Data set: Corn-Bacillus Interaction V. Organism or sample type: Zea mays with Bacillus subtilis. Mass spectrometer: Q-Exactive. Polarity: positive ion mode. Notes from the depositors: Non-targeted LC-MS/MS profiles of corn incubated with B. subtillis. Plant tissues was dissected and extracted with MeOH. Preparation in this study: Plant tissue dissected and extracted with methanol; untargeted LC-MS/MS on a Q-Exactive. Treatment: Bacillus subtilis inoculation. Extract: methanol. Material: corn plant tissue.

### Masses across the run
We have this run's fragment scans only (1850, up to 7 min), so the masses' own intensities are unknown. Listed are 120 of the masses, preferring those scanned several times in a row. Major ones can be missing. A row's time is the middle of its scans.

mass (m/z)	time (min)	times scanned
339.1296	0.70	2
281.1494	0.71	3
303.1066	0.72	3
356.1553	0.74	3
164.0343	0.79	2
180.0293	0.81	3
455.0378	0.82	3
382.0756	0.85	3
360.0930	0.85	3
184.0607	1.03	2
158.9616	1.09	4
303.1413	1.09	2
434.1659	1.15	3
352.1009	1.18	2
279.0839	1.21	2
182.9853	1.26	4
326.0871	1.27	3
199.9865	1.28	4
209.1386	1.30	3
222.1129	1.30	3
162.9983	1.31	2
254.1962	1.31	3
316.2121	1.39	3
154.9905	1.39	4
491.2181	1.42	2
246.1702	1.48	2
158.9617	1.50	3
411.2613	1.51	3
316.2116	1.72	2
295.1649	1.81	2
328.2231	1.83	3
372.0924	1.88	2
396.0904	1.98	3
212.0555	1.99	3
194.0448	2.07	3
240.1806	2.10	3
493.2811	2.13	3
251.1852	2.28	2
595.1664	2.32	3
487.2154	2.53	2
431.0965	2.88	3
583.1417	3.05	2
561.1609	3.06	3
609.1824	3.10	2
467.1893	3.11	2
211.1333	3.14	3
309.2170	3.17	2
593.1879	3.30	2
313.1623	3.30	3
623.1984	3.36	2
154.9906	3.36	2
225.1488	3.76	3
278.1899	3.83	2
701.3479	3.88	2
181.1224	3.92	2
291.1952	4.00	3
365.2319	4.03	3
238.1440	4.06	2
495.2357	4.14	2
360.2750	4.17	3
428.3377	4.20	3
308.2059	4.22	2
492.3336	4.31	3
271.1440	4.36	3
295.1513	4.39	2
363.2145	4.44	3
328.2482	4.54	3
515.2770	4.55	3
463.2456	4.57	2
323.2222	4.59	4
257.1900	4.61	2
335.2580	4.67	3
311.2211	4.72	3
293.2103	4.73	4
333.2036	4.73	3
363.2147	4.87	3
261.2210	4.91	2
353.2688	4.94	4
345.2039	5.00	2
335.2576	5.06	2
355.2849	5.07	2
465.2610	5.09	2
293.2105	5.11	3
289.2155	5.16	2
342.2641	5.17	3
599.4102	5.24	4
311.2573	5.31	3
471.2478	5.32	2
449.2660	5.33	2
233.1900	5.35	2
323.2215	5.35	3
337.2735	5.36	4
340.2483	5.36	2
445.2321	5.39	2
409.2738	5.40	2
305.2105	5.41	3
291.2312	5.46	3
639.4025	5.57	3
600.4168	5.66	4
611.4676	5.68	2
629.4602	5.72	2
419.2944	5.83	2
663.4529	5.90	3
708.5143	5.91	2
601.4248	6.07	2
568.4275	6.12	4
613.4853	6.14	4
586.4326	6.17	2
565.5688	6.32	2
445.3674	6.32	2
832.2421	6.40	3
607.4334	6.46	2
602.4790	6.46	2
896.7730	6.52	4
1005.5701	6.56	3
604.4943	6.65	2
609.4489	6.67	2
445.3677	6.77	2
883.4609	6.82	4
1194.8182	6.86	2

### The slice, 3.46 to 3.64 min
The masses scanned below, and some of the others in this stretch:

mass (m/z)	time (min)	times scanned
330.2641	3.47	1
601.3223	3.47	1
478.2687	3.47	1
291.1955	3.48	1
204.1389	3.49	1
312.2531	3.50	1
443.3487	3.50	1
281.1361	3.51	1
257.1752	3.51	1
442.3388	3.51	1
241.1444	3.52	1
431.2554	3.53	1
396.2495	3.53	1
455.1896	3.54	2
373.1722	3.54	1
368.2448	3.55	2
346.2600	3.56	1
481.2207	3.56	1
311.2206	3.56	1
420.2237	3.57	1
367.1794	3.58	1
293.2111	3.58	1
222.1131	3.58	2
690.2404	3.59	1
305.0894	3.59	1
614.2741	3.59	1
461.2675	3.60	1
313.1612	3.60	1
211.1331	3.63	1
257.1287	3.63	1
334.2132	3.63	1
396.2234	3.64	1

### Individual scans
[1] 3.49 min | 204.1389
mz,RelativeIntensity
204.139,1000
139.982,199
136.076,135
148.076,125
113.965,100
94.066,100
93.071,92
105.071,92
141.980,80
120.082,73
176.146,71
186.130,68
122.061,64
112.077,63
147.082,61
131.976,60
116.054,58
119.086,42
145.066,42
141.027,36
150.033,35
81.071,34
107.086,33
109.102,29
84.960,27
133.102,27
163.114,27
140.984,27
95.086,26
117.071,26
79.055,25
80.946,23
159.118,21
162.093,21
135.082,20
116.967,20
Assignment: Ion formula probably C13H18NO+. Another ion of the same compound would help confirm this.

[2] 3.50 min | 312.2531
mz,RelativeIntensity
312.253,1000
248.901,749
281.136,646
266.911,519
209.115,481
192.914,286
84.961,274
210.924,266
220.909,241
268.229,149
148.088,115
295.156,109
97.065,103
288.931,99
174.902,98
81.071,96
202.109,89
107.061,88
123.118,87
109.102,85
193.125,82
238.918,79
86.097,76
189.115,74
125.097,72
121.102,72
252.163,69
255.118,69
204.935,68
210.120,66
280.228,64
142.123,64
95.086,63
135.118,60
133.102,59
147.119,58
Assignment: Ion formula C18H34NO3+; adduct and structure open. Another ion of the same compound would help confirm this. Much of the strong signal is not assigned to this ion.

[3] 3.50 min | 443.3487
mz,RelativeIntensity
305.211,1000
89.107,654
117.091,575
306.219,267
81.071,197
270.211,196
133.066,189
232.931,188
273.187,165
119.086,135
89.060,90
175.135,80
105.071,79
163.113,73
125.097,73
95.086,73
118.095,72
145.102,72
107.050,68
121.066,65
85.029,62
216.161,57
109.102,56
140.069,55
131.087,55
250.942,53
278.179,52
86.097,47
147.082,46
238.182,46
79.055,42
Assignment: By mass alone: 145.102 C11H13+, 121.066 C8H9O+, 119.086 C9H11+, 117.091 C6H13O2+, 107.050 C7H7O+, 95.086 C7H11+, 89.107 C4H13N2+, 89.060 C4H9O2+, 85.029 C4H5O2+, 81.071 C6H9+. No formula scored well. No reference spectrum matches.

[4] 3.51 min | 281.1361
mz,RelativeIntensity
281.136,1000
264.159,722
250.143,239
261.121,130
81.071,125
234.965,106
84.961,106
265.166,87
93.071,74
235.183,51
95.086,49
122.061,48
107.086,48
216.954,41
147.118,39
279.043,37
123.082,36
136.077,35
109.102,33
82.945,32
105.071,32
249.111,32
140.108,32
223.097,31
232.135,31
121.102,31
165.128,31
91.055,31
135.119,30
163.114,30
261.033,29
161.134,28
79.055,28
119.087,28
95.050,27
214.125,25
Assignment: Ion formula C13H22NaO5+; adduct and structure open. A better scan would help confirm this.

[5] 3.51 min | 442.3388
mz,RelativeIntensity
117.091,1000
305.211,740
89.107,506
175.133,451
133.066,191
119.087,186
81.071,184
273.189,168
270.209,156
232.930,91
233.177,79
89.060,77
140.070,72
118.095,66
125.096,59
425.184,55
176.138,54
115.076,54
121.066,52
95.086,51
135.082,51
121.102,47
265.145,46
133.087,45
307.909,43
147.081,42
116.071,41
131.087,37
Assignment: Ion formula C21H48NO8+; adduct and structure open. Another ion of the same compound would help confirm this.

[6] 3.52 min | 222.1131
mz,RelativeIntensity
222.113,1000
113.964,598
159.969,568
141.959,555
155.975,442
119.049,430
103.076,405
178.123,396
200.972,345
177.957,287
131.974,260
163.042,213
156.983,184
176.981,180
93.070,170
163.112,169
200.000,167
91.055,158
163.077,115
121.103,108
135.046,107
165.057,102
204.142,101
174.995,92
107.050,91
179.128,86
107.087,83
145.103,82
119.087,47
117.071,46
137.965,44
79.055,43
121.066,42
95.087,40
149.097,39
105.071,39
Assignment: Ion formula probably C12H16NO3+. A better scan would help confirm this. Much of the strong signal is not assigned to this ion.

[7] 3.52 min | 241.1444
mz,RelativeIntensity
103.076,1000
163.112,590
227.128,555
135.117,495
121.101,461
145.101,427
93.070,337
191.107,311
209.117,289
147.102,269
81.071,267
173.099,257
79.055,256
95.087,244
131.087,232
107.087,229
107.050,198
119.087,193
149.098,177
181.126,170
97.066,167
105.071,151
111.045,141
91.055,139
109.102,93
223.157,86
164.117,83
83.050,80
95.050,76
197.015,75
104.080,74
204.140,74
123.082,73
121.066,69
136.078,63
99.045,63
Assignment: Ion C13H21O4+, likely [M+H]+ of C13H20O4; structure open.
Annotated peaks:
- 79.055: C6H7+ (C7H14O4 lost)
- 81.071: C6H9+ (C7H12O4 lost)
- 83.050: C5H7O+ (C8H14O3 lost)
- 91.055: C7H7+ (C6H14O4 lost)
- 93.070: C7H9+ (C6H12O4 lost)
- 95.050: C6H7O+ (C7H14O3 lost)
- 95.087: C7H11+ (C6H10O4 lost)
- 99.045: C5H7O2+ (C8H14O2 lost)
- 103.076: C5H11O2+ (C8H10O2 lost)
- 105.071: C8H9+ (C5H12O4 lost)
- 109.102: C8H13+ (C5H8O4 lost)
- 111.045: C6H7O2+ (C7H14O2 lost)
- 121.066: C8H9O+ (C5H12O3 lost)
- 121.101: C9H13+ (C4H8O4 lost)
- 135.117: C10H15+ (C3H6O4 lost)
- 145.101: C11H13+
- 147.102: C7H15O3+ (C6H6O lost)
- 163.112: C11H15O+ (C2H6O3 lost)
- 191.107: C12H15O2+
- 209.117: C12H17O3+ (CH4O lost)
- 227.128: C12H19O4+ (CH2 lost)

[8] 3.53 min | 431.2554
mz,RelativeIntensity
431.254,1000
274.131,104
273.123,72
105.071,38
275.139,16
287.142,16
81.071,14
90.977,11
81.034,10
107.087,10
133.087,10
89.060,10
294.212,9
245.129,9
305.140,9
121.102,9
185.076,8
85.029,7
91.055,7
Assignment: By mass alone: 121.102 C9H13+, 91.055 C7H7+, 89.060 C4H9O2+, 85.029 C4H5O2+, 81.071 C6H9+, 81.034 C5H5O+. No formula scored well. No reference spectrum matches.

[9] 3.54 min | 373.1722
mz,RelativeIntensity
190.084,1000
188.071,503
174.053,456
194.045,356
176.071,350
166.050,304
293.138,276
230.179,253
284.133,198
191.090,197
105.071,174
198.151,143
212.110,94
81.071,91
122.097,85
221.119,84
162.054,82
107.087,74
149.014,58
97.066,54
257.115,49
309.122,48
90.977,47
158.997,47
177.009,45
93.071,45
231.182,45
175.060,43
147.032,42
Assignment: By mass alone: 122.097 C8H12N+, 105.071 C8H9+, 97.066 C6H9O+, 81.071 C6H9+. No formula scored well. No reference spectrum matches.

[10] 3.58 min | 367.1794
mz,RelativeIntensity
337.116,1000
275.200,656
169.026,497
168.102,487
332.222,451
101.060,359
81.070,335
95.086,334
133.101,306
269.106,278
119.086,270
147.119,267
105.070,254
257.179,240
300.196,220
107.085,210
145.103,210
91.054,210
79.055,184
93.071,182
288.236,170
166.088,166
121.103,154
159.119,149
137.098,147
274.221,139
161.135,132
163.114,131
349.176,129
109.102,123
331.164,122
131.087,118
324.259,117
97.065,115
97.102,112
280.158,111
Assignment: By mass alone: 133.101 C10H13+, 119.086 C9H11+, 107.085 C8H11+, 105.070 C8H9+, 97.065 C6H9O+, 95.086 C7H11+, 91.054 C7H7+, 81.070 C6H9+, 79.055 C6H7+. Commonly read as 91.054 (benzyl or tropylium), though other structures fit. No formula scored well. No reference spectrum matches.

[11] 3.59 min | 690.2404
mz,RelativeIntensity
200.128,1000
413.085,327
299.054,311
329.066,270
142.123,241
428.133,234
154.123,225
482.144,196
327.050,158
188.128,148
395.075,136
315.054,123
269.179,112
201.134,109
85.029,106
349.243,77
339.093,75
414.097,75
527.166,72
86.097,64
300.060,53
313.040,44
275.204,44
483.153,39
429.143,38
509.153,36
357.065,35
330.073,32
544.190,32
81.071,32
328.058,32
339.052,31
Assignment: By mass alone: 154.123 C9H16NO+, 142.123 C8H16NO+, 86.097 C5H12N+. Tentative formulas, best first: C33H40NO15+, score 0.47. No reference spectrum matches.

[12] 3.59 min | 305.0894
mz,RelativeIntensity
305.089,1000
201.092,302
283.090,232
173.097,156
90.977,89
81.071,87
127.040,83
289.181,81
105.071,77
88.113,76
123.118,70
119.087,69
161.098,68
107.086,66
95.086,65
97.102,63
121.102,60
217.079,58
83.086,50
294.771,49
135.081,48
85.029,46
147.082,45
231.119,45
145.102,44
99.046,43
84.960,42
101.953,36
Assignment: [M+Na]+ of C16H14N2O3; best candidate, uncertain: bendazac, O=C(O)COc1nn(Cc2ccccc2)c2ccccc12.

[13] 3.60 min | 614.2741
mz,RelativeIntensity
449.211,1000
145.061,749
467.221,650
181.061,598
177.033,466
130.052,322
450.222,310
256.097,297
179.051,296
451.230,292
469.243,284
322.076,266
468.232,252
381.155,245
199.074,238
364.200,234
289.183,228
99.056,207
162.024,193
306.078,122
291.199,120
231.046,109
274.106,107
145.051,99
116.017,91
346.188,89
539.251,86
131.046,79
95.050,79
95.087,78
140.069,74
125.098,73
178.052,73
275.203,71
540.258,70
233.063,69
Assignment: Ion formula probably C28H44N3O10S+. A better scan would help confirm this.
Annotated peaks:
- 99.056: C4H7N2O+
- 116.017: C4H6NOS+
- 131.046: C4H7N2O3+
- 145.061: C5H9N2O3+
- 162.024: C8H6N2S+•
- 179.051: C8H9N3S+•
- 181.061: C8H9N2O3+
- 274.106: C7H20N3O6S+
- 289.183: C15H29O3S+
- 291.199: C15H31O3S+
- 306.078: C15H16NO4S+
- 364.200: C19H28N2O5+•
- 381.155: C19H25O8+
- 451.230: C19H35N2O10+ (C9H9NS lost)
- 467.221: C23H35N2O6S+ (C5H9NO4 lost)
- 469.243: C24H37O9+ (C4H7N3OS lost)

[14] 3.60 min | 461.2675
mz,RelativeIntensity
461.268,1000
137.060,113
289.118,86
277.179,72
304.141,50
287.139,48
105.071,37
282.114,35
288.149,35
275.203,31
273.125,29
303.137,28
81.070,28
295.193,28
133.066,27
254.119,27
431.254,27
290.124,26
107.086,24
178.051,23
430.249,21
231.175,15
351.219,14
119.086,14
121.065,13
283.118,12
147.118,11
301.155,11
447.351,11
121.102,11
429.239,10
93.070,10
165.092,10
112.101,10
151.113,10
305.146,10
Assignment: By mass alone: 165.092 C10H13O2+, 151.113 C10H15O+, 121.102 C9H13+, 121.065 C8H9O+, 119.086 C9H11+, 107.086 C8H11+, 105.071 C8H9+, 93.070 C7H9+, 81.070 C6H9+. No formula scored well. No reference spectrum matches.

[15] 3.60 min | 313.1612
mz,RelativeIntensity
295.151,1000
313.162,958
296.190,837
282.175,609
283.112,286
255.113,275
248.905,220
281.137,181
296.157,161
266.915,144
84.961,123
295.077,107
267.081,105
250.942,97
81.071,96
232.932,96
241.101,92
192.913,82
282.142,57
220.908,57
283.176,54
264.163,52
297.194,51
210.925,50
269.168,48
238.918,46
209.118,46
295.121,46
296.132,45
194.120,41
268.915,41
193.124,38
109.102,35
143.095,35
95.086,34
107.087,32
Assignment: Ion formula probably C14H26NaO6+. A better scan would help confirm this. Much of the strong signal is not assigned to this ion.

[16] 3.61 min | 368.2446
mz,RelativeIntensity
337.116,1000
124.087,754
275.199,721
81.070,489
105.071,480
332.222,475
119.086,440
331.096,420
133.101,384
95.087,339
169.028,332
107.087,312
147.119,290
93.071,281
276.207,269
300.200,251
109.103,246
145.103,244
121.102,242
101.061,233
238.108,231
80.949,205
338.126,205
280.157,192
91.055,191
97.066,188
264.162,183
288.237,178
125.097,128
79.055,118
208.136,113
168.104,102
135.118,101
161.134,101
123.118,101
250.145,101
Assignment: Ion formula C20H34NO5+; adduct and structure open.

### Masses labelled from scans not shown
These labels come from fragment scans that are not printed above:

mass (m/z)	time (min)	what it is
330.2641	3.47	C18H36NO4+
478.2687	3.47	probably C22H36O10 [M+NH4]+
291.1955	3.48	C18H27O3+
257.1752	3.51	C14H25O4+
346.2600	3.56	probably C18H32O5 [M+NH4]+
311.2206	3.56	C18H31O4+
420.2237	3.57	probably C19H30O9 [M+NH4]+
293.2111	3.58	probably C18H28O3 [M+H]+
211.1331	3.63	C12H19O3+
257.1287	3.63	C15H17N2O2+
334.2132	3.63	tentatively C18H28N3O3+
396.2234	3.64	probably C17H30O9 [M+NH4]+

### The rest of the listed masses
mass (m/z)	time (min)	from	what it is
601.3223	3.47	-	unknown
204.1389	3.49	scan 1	tentatively C13H18NO+
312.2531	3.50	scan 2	probably C18H34NO3+ (the spectrum may be mixed)
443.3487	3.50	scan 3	unknown
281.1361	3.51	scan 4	probably C13H22NaO5+
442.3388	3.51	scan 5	probably C21H48NO8+
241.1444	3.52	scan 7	probably C13H20O4 [M+H]+
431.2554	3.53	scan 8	unknown
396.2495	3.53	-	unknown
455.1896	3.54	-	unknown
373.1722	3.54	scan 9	unknown
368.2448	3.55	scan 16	probably C20H34NO5+
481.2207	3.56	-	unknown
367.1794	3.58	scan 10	unknown
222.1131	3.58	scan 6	tentatively C12H16NO3+ (the spectrum may be mixed)
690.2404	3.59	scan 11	unknown
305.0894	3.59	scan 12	tentatively bendazac, C16H14N2O3 [M+Na]+
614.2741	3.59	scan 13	tentatively C28H44N3O10S+
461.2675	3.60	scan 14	unknown
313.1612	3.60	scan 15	tentatively C14H26NaO6+ (the spectrum may be mixed)